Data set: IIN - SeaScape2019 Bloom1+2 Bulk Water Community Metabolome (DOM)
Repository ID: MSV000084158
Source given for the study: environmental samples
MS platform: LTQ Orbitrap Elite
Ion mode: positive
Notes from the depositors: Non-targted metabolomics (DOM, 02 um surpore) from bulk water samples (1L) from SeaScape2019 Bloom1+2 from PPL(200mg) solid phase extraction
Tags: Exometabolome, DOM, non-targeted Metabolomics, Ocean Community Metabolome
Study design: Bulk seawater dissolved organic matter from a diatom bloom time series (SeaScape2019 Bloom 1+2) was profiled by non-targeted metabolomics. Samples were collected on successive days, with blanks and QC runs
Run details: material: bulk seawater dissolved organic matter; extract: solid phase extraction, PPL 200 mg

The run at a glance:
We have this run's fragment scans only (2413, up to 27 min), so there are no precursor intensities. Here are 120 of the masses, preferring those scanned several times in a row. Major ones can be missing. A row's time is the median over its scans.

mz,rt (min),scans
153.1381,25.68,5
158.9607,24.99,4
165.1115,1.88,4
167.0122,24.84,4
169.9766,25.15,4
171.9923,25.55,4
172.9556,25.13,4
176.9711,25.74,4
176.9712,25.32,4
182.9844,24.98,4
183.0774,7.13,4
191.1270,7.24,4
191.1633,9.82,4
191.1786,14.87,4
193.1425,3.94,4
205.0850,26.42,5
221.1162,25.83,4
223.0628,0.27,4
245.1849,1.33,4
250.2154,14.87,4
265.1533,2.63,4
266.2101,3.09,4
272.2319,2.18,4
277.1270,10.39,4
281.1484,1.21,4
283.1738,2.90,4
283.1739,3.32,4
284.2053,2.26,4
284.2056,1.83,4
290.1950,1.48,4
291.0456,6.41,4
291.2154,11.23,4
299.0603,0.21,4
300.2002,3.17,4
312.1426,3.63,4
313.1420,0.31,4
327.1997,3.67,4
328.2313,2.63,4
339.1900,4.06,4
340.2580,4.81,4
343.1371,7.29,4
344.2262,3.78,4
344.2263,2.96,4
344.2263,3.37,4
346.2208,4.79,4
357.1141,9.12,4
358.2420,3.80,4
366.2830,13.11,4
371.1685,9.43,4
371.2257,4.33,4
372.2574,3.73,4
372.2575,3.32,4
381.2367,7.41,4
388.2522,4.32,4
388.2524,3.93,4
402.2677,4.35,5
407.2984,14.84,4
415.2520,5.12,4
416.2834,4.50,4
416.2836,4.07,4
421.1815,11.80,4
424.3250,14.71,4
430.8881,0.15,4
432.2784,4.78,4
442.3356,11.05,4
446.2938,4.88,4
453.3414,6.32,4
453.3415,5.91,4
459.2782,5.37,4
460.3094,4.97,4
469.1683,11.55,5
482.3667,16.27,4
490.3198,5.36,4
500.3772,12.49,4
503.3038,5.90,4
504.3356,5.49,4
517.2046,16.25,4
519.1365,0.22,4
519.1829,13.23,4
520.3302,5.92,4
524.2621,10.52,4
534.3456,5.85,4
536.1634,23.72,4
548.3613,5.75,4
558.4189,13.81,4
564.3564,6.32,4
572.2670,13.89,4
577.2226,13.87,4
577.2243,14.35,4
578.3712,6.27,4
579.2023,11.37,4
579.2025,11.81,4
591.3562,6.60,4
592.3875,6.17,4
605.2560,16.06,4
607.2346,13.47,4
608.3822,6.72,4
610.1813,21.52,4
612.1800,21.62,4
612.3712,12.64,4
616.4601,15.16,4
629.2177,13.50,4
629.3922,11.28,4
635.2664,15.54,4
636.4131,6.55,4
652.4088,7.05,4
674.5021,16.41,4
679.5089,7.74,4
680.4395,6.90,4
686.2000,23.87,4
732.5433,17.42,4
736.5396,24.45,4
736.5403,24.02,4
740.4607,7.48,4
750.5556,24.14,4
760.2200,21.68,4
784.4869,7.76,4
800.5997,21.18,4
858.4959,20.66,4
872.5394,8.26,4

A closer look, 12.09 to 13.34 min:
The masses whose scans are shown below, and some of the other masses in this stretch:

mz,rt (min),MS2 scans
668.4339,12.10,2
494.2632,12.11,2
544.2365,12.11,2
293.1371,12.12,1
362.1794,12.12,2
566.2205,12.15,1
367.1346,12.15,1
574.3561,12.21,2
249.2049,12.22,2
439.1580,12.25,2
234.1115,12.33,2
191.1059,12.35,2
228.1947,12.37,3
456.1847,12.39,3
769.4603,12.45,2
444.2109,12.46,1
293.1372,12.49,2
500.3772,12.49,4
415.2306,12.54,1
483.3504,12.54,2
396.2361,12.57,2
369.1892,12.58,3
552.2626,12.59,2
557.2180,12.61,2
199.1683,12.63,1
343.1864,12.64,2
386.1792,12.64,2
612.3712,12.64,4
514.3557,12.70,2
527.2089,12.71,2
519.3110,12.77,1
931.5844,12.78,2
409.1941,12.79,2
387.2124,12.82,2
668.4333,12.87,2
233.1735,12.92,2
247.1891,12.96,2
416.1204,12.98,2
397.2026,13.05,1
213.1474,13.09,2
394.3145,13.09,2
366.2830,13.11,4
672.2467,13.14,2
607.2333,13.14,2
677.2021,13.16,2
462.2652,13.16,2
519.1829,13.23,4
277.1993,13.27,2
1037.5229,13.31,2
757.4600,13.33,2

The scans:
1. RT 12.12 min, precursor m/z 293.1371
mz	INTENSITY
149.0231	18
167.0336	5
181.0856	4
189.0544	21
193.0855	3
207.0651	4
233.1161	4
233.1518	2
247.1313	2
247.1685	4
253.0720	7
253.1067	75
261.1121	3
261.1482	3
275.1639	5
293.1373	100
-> Best ion formula, uncertain: C16H21O5+.
Peak assignments: 149.0231 = C8H5O3+ | 167.0336 = C8H7O4+ | 181.0856 = C10H13O3+ | 189.0544 = C11H9O3+ | 207.0651 = C11H11O4+ loss of C5H10O | 233.1161 = C14H17O3+ loss of C2H4O2 | 253.1067 = C13H17O5+ loss of C3H4 | 293.1373 = precursor

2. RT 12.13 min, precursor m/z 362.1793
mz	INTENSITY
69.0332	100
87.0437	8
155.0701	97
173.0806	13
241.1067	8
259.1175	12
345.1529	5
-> C16H28NO8+; most likely C16H24O8 as [M+NH4]+. No structure assigned.
Candidates for C16H24O8 [M+NH4]+, with the chance of each: CC1CC(=O)OC(C)CC(=O)OC(C)CC(=O)OC(C)CC(=O)O1 0.48 | CC=CC(=O)OC(C)CC(=O)OC(C)CC(=O)OC(C)CC(=O)O (in silico) 0.03 | none of these 0.49
Peak assignments: 69.0332 = C4H5O+ | 87.0437 = C4H7O2+ | 155.0701 = C8H11O3+ | 173.0806 = C8H13O4+ | 241.1067 = C12H17O5+ | 259.1175 = C12H19O6+ | 345.1529 = C16H25O8+ loss of NH3

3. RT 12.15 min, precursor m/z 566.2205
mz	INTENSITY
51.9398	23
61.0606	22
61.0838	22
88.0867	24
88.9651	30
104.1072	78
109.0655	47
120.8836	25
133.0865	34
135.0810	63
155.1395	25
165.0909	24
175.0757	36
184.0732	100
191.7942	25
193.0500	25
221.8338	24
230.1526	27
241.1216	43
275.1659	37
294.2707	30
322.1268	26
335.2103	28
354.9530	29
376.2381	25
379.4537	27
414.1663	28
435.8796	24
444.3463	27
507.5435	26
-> By mass alone: 165.0909 C10H13O2+, 104.1072 C5H14NO+, 88.0867 C3H10N3+. Possible markers: 104.1072 (choline).

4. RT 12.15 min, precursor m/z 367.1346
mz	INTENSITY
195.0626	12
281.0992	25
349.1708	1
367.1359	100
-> Comes out with scan 2, and the two masses fit one molecule, C16H24O8, as [M+NH4]+ there and [M+Na]+ here. That would make the ion C16H24NaO8+.
Peak assignments: 195.0626 = C8H12NaO4+ | 281.0992 = C12H18NaO6+ loss of C4H6O2 | 367.1359 = precursor

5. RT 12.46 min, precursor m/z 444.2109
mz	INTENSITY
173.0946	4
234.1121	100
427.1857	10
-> Ion formula C23H30N3O6+; adduct and structure open. Likely class: Benzene and substituted derivatives.
Peak assignments: 234.1121 = C13H16NO3+ | 427.1857 = C23H27N2O6+ loss of NH3

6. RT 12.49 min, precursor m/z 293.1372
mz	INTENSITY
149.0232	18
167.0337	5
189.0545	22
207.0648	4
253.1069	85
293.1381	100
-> Best ion formula, uncertain: C16H21O5+.
Peak assignments: 149.0232 = C8H5O3+ | 167.0337 = C8H7O4+ | 189.0545 = C11H9O3+ | 207.0648 = C11H11O4+ loss of C5H10O | 253.1069 = C13H17O5+ loss of C3H4 | 293.1381 = precursor

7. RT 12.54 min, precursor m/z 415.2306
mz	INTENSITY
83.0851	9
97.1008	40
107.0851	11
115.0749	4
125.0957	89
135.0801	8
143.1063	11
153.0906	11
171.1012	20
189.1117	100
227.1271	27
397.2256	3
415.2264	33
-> Ion formula C21H35O8+; adduct and structure open.
Peak assignments: 83.0851 = C6H11+ | 97.1008 = C7H13+ | 107.0851 = C8H11+ | 125.0957 = C8H13O+ | 135.0801 = C9H11O+ | 143.1063 = C8H15O2+ | 153.0906 = C9H13O2+ | 171.1012 = C9H15O3+ | 189.1117 = C9H17O4+ | 227.1271 = C12H19O4+

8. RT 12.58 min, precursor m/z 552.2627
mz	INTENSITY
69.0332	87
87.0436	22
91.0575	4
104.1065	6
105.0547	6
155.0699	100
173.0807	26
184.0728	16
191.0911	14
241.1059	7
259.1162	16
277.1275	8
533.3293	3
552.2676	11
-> Ion formula C24H42NO13+; adduct and structure open. Likely class: Carboxylic acids and derivatives.
Peak assignments: 69.0332 = C4H5O+ | 87.0436 = C4H7O2+ | 105.0547 = C4H9O3+ | 155.0699 = C8H11O3+ | 173.0807 = C8H13O4+ | 191.0911 = C8H15O5+ | 241.1059 = C12H17O5+ | 259.1162 = C12H19O6+ | 277.1275 = C12H21O7+ | 552.2676 = precursor

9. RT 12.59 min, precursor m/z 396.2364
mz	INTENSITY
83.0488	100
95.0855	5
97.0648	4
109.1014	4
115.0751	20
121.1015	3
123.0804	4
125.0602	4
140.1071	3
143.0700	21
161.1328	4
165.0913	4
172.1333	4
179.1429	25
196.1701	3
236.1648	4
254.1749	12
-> Best ion formula, uncertain: C21H34NO6+.
Peak assignments: 83.0488 = C5H7O+ | 95.0855 = C7H11+ | 97.0648 = C6H9O+ | 109.1014 = C8H13+ | 115.0751 = C6H11O2+ | 143.0700 = C7H11O3+ | 172.1333 = C9H18NO2+ | 179.1429 = C12H19O+ | 254.1749 = C14H24NO3+

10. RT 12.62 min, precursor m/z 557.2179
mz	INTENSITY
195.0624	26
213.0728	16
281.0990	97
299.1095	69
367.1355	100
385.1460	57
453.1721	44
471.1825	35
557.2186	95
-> Likely CC(O)CC(=O)OC(C)CC(=O)OC(C)CC(=O)OC(C)CC(=O)OC(C)CC(=O)OC(C)CC(=O)O (C24H38O13, [M+Na]+).
Candidates for C24H38O13 [M+Na]+, with the chance of each: CC(O)CC(=O)OC(C)CC(=O)OC(C)CC(=O)OC(C)CC(=O)OC(C)CC(=O)OC(C)CC(=O)O 0.79 | none of these 0.21
Peak assignments: 195.0624 = C8H12NaO4+ | 213.0728 = C8H14NaO5+ | 281.0990 = C12H18NaO6+ | 299.1095 = C12H20NaO7+ | 367.1355 = C16H24NaO8+ | 385.1460 = C16H26NaO9+ | 453.1721 = C20H30NaO10+ | 471.1825 = C20H32NaO11+ loss of C4H6O2 | 557.2186 = precursor

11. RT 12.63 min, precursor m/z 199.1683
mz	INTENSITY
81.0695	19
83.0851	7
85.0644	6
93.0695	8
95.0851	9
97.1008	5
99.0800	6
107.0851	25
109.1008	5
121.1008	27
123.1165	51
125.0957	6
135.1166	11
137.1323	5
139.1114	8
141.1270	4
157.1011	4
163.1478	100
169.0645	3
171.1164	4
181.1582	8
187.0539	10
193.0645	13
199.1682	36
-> Ion formula C12H23O2+; adduct and structure open.
Peak assignments: 81.0695 = C6H9+ | 83.0851 = C6H11+ | 85.0644 = C5H9O+ | 93.0695 = C7H9+ | 95.0851 = C7H11+ | 97.1008 = C7H13+ | 99.0800 = C6H11O+ | 107.0851 = C8H11+ | 109.1008 = C8H13+ loss of C4H10O2 | 121.1008 = C9H13+ | 123.1165 = C9H15+ loss of C3H8O2 | 125.0957 = C8H13O+ loss of C4H10O | 135.1166 = C10H15+ | 137.1323 = C10H17+ loss of C2H6O2 | 139.1114 = C9H15O+ loss of C3H8O | 141.1270 = C9H17O+ loss of C3H6O | 163.1478 = C12H19+ loss of 2 H2O | 181.1582 = C12H21O+ loss of H2O | 199.1682 = precursor

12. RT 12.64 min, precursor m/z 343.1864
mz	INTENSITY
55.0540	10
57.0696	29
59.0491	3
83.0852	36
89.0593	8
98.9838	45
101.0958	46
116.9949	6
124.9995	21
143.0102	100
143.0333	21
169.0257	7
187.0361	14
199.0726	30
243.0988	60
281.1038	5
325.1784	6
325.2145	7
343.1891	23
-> C14H32O7P+; most likely C14H31O7P as [M+H]+. No structure assigned. Likely class: Organic phosphoric acids and derivatives.
Peak assignments: 55.0540 = C4H7+ | 57.0696 = C4H9+ | 83.0852 = C6H11+ | 89.0593 = C4H9O2+ | 98.9838 = H4O4P+ | 101.0958 = C6H13O+ | 124.9995 = C2H6O4P+ | 143.0102 = C2H8O5P+ | 143.0333 = C6H7O4+ | 169.0257 = C4H10O5P+ | 187.0361 = C4H12O6P+ | 199.0726 = C6H16O5P+ | 243.0988 = C8H20O6P+ | 343.1891 = precursor

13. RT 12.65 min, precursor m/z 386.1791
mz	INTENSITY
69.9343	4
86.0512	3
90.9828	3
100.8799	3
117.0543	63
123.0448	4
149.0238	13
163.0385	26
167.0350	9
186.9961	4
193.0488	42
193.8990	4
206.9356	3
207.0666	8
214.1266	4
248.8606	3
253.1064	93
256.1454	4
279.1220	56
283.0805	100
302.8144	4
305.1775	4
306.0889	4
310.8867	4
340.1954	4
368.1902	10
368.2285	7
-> C18H28NO8+; most likely C18H24O8 as [M+NH4]+. No structure assigned. Likely class: Benzene and substituted derivatives.
Peak assignments: 117.0543 = C5H9O3+ | 149.0238 = C8H5O3+ | 163.0385 = C9H7O3+ | 193.0488 = C10H9O4+ | 253.1064 = C13H17O5+ | 279.1220 = C15H19O5+ | 283.0805 = C13H15O7+

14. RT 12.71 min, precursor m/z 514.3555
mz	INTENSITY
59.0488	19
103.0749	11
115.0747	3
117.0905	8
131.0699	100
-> C24H52NO10+; most likely C24H48O10 as [M+NH4]+. No structure assigned.
Candidates for C24H48O10 [M+NH4]+, with the chance of each: CC(O)COC(C)COC(C)COC(C)COC(C)COC(C)COC(C)COC(C)C(=O)O (in silico) 0.16 | CC(O)COC(C)COC(C)COC(C)C(=O)OC(C)COC(C)COC(C)COC(C)CO 0.08 | CC(O)COC(C)COC(C)COC(C)COC(C)COC(C)COC(C)COCCC(=O)O 0.04 | none of these 0.72
Peak assignments: 59.0488 = C3H7O+ | 103.0749 = C5H11O2+ | 117.0905 = C6H13O2+ | 131.0699 = C6H11O3+

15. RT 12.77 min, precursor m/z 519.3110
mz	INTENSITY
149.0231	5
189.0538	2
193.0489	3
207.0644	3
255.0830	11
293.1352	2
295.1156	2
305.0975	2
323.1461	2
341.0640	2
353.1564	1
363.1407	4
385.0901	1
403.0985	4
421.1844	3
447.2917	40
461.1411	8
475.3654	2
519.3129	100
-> Comes out with scan 14, and together they fit one molecule, C24H48O10, as [M+NH4]+ there and [M+Na]+ here. Tentatively CCCCCCCOCCOCCOCCOCCOCCOCCOCCOCCC(=O)O (C24H48O10, [M+Na]+).
Candidates for C24H48O10 [M+Na]+, with the chance of each: CCCCCCCOCCOCCOCCOCCOCCOCCOCCOCCC(=O)O 0.50 | CC(O)COC(C)COC(C)COC(C)COC(C)COC(C)COC(C)COCCC(=O)O 0.06 | none of these 0.44
Peak assignments: 149.0231 = C8H5O3+ | 189.0538 = C11H9O3+ | 193.0489 = C10H9O4+ | 207.0644 = C11H11O4+ | 447.2917 = C21H44NaO8+ loss of C3H4O2 | 519.3129 = precursor

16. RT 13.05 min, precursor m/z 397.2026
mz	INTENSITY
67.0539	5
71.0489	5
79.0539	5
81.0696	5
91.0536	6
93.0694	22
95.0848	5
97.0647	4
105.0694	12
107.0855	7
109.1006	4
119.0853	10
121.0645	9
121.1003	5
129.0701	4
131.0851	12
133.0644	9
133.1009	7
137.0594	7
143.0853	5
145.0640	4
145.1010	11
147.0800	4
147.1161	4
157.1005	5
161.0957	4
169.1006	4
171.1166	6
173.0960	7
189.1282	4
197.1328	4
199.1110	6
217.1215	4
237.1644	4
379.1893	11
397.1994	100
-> Candidate ion formulas, none certain: C21H33O5S+, score 0.87; C24H30ClN2O+, score 0.10. Under C21H33O5S+: assigned ions: 217.1215 C14H17O2+, 199.1110 C14H15O+, 197.1328 C15H17+, 173.0960 C12H13O+, 171.1166 C13H15+, 169.1006 C13H13+, 161.0957 C11H13O+, 157.1005 C12H13+, 147.1161 C11H15+, 147.0800 C10H11O+, 145.1010 C11H13+, 145.0640 C10H9O+, 143.0853 C11H11+, 137.0594 C8H9O2+, 133.1009 C10H13+, 133.0644 C9H9O+, 131.0851 C10H11+, 129.0701 C10H9+, 121.1003 C9H13+, 121.0645 C8H9O+, 119.0853 C9H11+, 109.1006 C8H13+, 107.0855 C8H11+, 105.0694 C8H9+, 97.0647 C6H9O+, 95.0848 C7H11+, 93.0694 C7H9+, 91.0536 C7H7+, 81.0696 C6H9+, 79.0539 C6H7+, 71.0489 C4H7O+, 67.0539 C5H7+.

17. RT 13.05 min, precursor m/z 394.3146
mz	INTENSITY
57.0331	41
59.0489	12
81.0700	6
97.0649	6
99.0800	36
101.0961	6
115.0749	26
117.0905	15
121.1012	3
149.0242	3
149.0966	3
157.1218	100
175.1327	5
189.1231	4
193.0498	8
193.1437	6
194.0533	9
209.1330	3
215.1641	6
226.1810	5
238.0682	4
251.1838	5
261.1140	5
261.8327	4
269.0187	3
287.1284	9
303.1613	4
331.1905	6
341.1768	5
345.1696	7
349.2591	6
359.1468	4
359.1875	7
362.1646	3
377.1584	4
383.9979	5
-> C20H44NO6+; most likely C20H40O6 as [M+NH4]+. No structure assigned. Likely class: Organooxygen compounds.
Candidates for C20H40O6 [M+NH4]+, with the chance of each: C=CCOCC(C)OCC(C)OCC(C)OCC(C)OCC(C)OCC (in silico) 0.08 | C=CCOC(C)COC(C)COC(C)COC(C)COC(C)COCC (in silico) 0.04 | none of these 0.88
Peak assignments: 57.0331 = C3H5O+ | 59.0489 = C3H7O+ | 81.0700 = C6H9+ | 97.0649 = C6H9O+ | 99.0800 = C6H11O+ | 101.0961 = C6H13O+ | 115.0749 = C6H11O2+ | 117.0905 = C6H13O2+ | 157.1218 = C9H17O2+ | 175.1327 = C9H19O3+ | 193.1437 = C9H21O4+ | 215.1641 = C12H23O3+ | 251.1838 = C12H27O5+

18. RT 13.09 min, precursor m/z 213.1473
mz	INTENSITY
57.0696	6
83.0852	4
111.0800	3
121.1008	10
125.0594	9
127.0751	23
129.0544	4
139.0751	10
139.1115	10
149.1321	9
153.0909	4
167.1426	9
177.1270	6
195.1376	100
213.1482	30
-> C12H21O3+; most likely C12H20O3 as [M+H]+. No structure assigned.
Peak assignments: 57.0696 = C4H9+ | 83.0852 = C6H11+ | 121.1008 = C9H13+ loss of C3H8O3 | 125.0594 = C7H9O2+ loss of C5H12O | 127.0751 = C7H11O2+ loss of C5H10O | 129.0544 = C6H9O3+ loss of C6H12 | 139.0751 = C8H11O2+ loss of C4H10O | 139.1115 = C9H15O+ loss of C3H6O2 | 149.1321 = C11H17+ loss of CH2O2 + H2O | 167.1426 = C11H19O+ loss of CH2O2 | 177.1270 = C12H17O+ loss of 2 H2O | 195.1376 = C12H19O2+ loss of H2O | 213.1482 = precursor

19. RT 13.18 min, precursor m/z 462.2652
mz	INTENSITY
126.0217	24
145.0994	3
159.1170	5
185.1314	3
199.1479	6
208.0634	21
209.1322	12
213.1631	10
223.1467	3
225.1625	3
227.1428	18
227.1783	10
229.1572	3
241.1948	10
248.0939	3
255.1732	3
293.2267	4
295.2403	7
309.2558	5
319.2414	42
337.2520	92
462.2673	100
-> Best ion formula, uncertain: C26H40NO4S+.
Peak assignments: 126.0217 = C2H8NO3S+ | 159.1170 = C12H15+ | 199.1479 = C15H19+ | 208.0634 = C7H14NO4S+ | 209.1322 = C16H17+ | 213.1631 = C16H21+ | 227.1428 = C16H19O+ | 227.1783 = C17H23+ | 241.1948 = C18H25+ | 293.2267 = C22H29+ | 295.2403 = C22H31+ | 309.2558 = C23H33+ | 319.2414 = C24H31+ | 337.2520 = C24H33O+ | 462.2673 = precursor

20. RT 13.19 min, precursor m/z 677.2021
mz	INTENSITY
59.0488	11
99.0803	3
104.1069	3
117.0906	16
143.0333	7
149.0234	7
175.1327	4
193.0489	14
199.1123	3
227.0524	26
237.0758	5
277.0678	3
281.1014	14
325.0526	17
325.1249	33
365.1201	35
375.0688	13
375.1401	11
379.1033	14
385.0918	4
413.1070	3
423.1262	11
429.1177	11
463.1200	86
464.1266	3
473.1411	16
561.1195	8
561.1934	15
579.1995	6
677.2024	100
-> C30H38NaO16+; most likely C30H38O16 as [M+Na]+. No structure assigned.
Peak assignments: 59.0488 = C3H7O+ | 117.0906 = C6H13O2+ | 143.0333 = C6H7O4+ | 149.0234 = C8H5O3+ | 175.1327 = C9H19O3+ | 193.0489 = C10H9O4+ | 227.0524 = C8H12NaO6+ | 237.0758 = C12H13O5+ | 281.1014 = C14H17O6+ | 325.0526 = C12H14NaO9+ | 325.1249 = C14H22NaO7+ | 365.1201 = C16H22NaO8+ | 375.1401 = C18H24NaO7+ | 385.0918 = C20H17O8+ | 429.1177 = C22H21O9+ | 463.1200 = C20H24NaO11+ | 473.1411 = C22H26NaO10+ | 561.1195 = C24H26NaO14+ | 677.2024 = precursor

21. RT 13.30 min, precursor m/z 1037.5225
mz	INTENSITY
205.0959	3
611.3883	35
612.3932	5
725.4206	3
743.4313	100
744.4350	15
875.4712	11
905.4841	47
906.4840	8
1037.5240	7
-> Losses from the precursor: C5H8O4 to 905.4841, C6H10O5 to 875.4712.

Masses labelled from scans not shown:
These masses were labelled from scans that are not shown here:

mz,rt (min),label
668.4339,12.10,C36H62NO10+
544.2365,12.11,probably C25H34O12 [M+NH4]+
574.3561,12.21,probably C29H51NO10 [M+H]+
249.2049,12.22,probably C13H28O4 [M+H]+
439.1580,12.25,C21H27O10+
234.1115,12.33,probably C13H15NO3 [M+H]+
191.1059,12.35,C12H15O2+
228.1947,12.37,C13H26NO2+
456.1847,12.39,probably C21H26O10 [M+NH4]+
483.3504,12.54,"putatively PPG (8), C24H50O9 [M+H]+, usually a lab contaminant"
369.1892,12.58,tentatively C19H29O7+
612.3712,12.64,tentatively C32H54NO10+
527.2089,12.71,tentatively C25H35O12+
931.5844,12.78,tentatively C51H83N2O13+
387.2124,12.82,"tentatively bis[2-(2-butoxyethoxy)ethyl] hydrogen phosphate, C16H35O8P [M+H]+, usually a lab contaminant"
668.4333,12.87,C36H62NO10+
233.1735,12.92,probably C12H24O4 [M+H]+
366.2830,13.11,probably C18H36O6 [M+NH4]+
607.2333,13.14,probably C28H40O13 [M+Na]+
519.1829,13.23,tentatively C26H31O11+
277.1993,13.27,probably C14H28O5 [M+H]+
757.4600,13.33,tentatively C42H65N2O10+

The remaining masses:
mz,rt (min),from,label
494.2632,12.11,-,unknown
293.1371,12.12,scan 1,tentatively C16H21O5+
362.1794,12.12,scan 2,probably C16H24O8 [M+NH4]+
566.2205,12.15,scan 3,unknown
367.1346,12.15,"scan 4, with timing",probably [M+Na]+ of the molecule that gives 362.1794 (C16H24O8)
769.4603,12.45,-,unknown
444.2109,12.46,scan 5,C23H30N3O6+
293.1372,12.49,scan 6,tentatively C16H21O5+
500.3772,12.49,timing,"probably [M+NH4]+ of the molecule that gives 483.3504 (putatively PPG (8)), usually a lab contaminant"
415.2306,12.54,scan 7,C21H35O8+
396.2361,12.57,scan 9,tentatively C21H34NO6+
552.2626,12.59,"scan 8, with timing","probably [M+NH4]+ of the molecule that gives 557.2180 (C24H38O13), usually a lab contaminant"
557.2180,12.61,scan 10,"likely CC(O)CC(=O)OC(C)CC(=O)OC(C)CC(=O)OC(C)CC(=O)OC(C)CC(=O)OC(C)CC(=O)O, C24H38O13 [M+Na]+, usually a lab contaminant"
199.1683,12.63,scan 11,C12H23O2+
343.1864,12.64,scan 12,probably C14H31O7P [M+H]+
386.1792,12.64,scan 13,probably C18H24O8 [M+NH4]+
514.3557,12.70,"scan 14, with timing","probably [M+NH4]+ of the molecule that gives 519.3110 (tentatively CCCCCCCOCCOCCOCCOCCOCCOCCOCCOCCC(=O)O), usually a lab contaminant"
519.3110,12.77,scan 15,"tentatively CCCCCCCOCCOCCOCCOCCOCCOCCOCCOCCC(=O)O, C24H48O10 [M+Na]+, usually a lab contaminant"
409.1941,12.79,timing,"probably [M+Na]+ of the molecule that gives 387.2124 (C16H35O8P), usually a lab contaminant"
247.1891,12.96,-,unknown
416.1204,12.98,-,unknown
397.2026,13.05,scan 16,unknown
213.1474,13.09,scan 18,probably C12H20O3 [M+H]+
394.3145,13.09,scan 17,probably C20H40O6 [M+NH4]+
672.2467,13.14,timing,probably [M+NH4]+ of the molecule that gives 677.2021 (C30H38O16)
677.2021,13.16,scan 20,probably C30H38O16 [M+Na]+
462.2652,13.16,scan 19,tentatively C26H40NO4S+
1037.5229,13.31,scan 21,unknown

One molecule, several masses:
- At 12.12 min, 2 masses probably come from one molecule, C16H24O8: 362.1794 [M+NH4]+ and 367.1346 [M+Na]+.
- At 12.54 min, 2 masses probably come from one molecule, putatively PPG (8) (C24H50O9), usually a lab contaminant: 483.3504 [M+H]+ and 500.3772 [M+NH4]+.
- At 12.61 min, 2 masses probably come from one molecule, likely CC(O)CC(=O)OC(C)CC(=O)OC(C)CC(=O)OC(C)CC(=O)OC(C)CC(=O)OC(C)CC(=O)O (C24H38O13), usually a lab contaminant: 557.2180 [M+Na]+ and 552.2626 [M+NH4]+.
- At 12.77 min, 2 masses probably come from one molecule, tentatively CCCCCCCOCCOCCOCCOCCOCCOCCOCCOCCC(=O)O (C24H48O10), usually a lab contaminant: 519.3110 [M+Na]+ and 514.3557 [M+NH4]+.
- At 12.82 min, 2 masses probably come from one molecule, tentatively bis[2-(2-butoxyethoxy)ethyl] hydrogen phosphate (C16H35O8P), usually a lab contaminant: 387.2124 [M+H]+ and 409.1941 [M+Na]+.
- At 13.16 min, 2 masses probably come from one molecule, C30H38O16: 677.2021 [M+Na]+ and 672.2467 [M+NH4]+.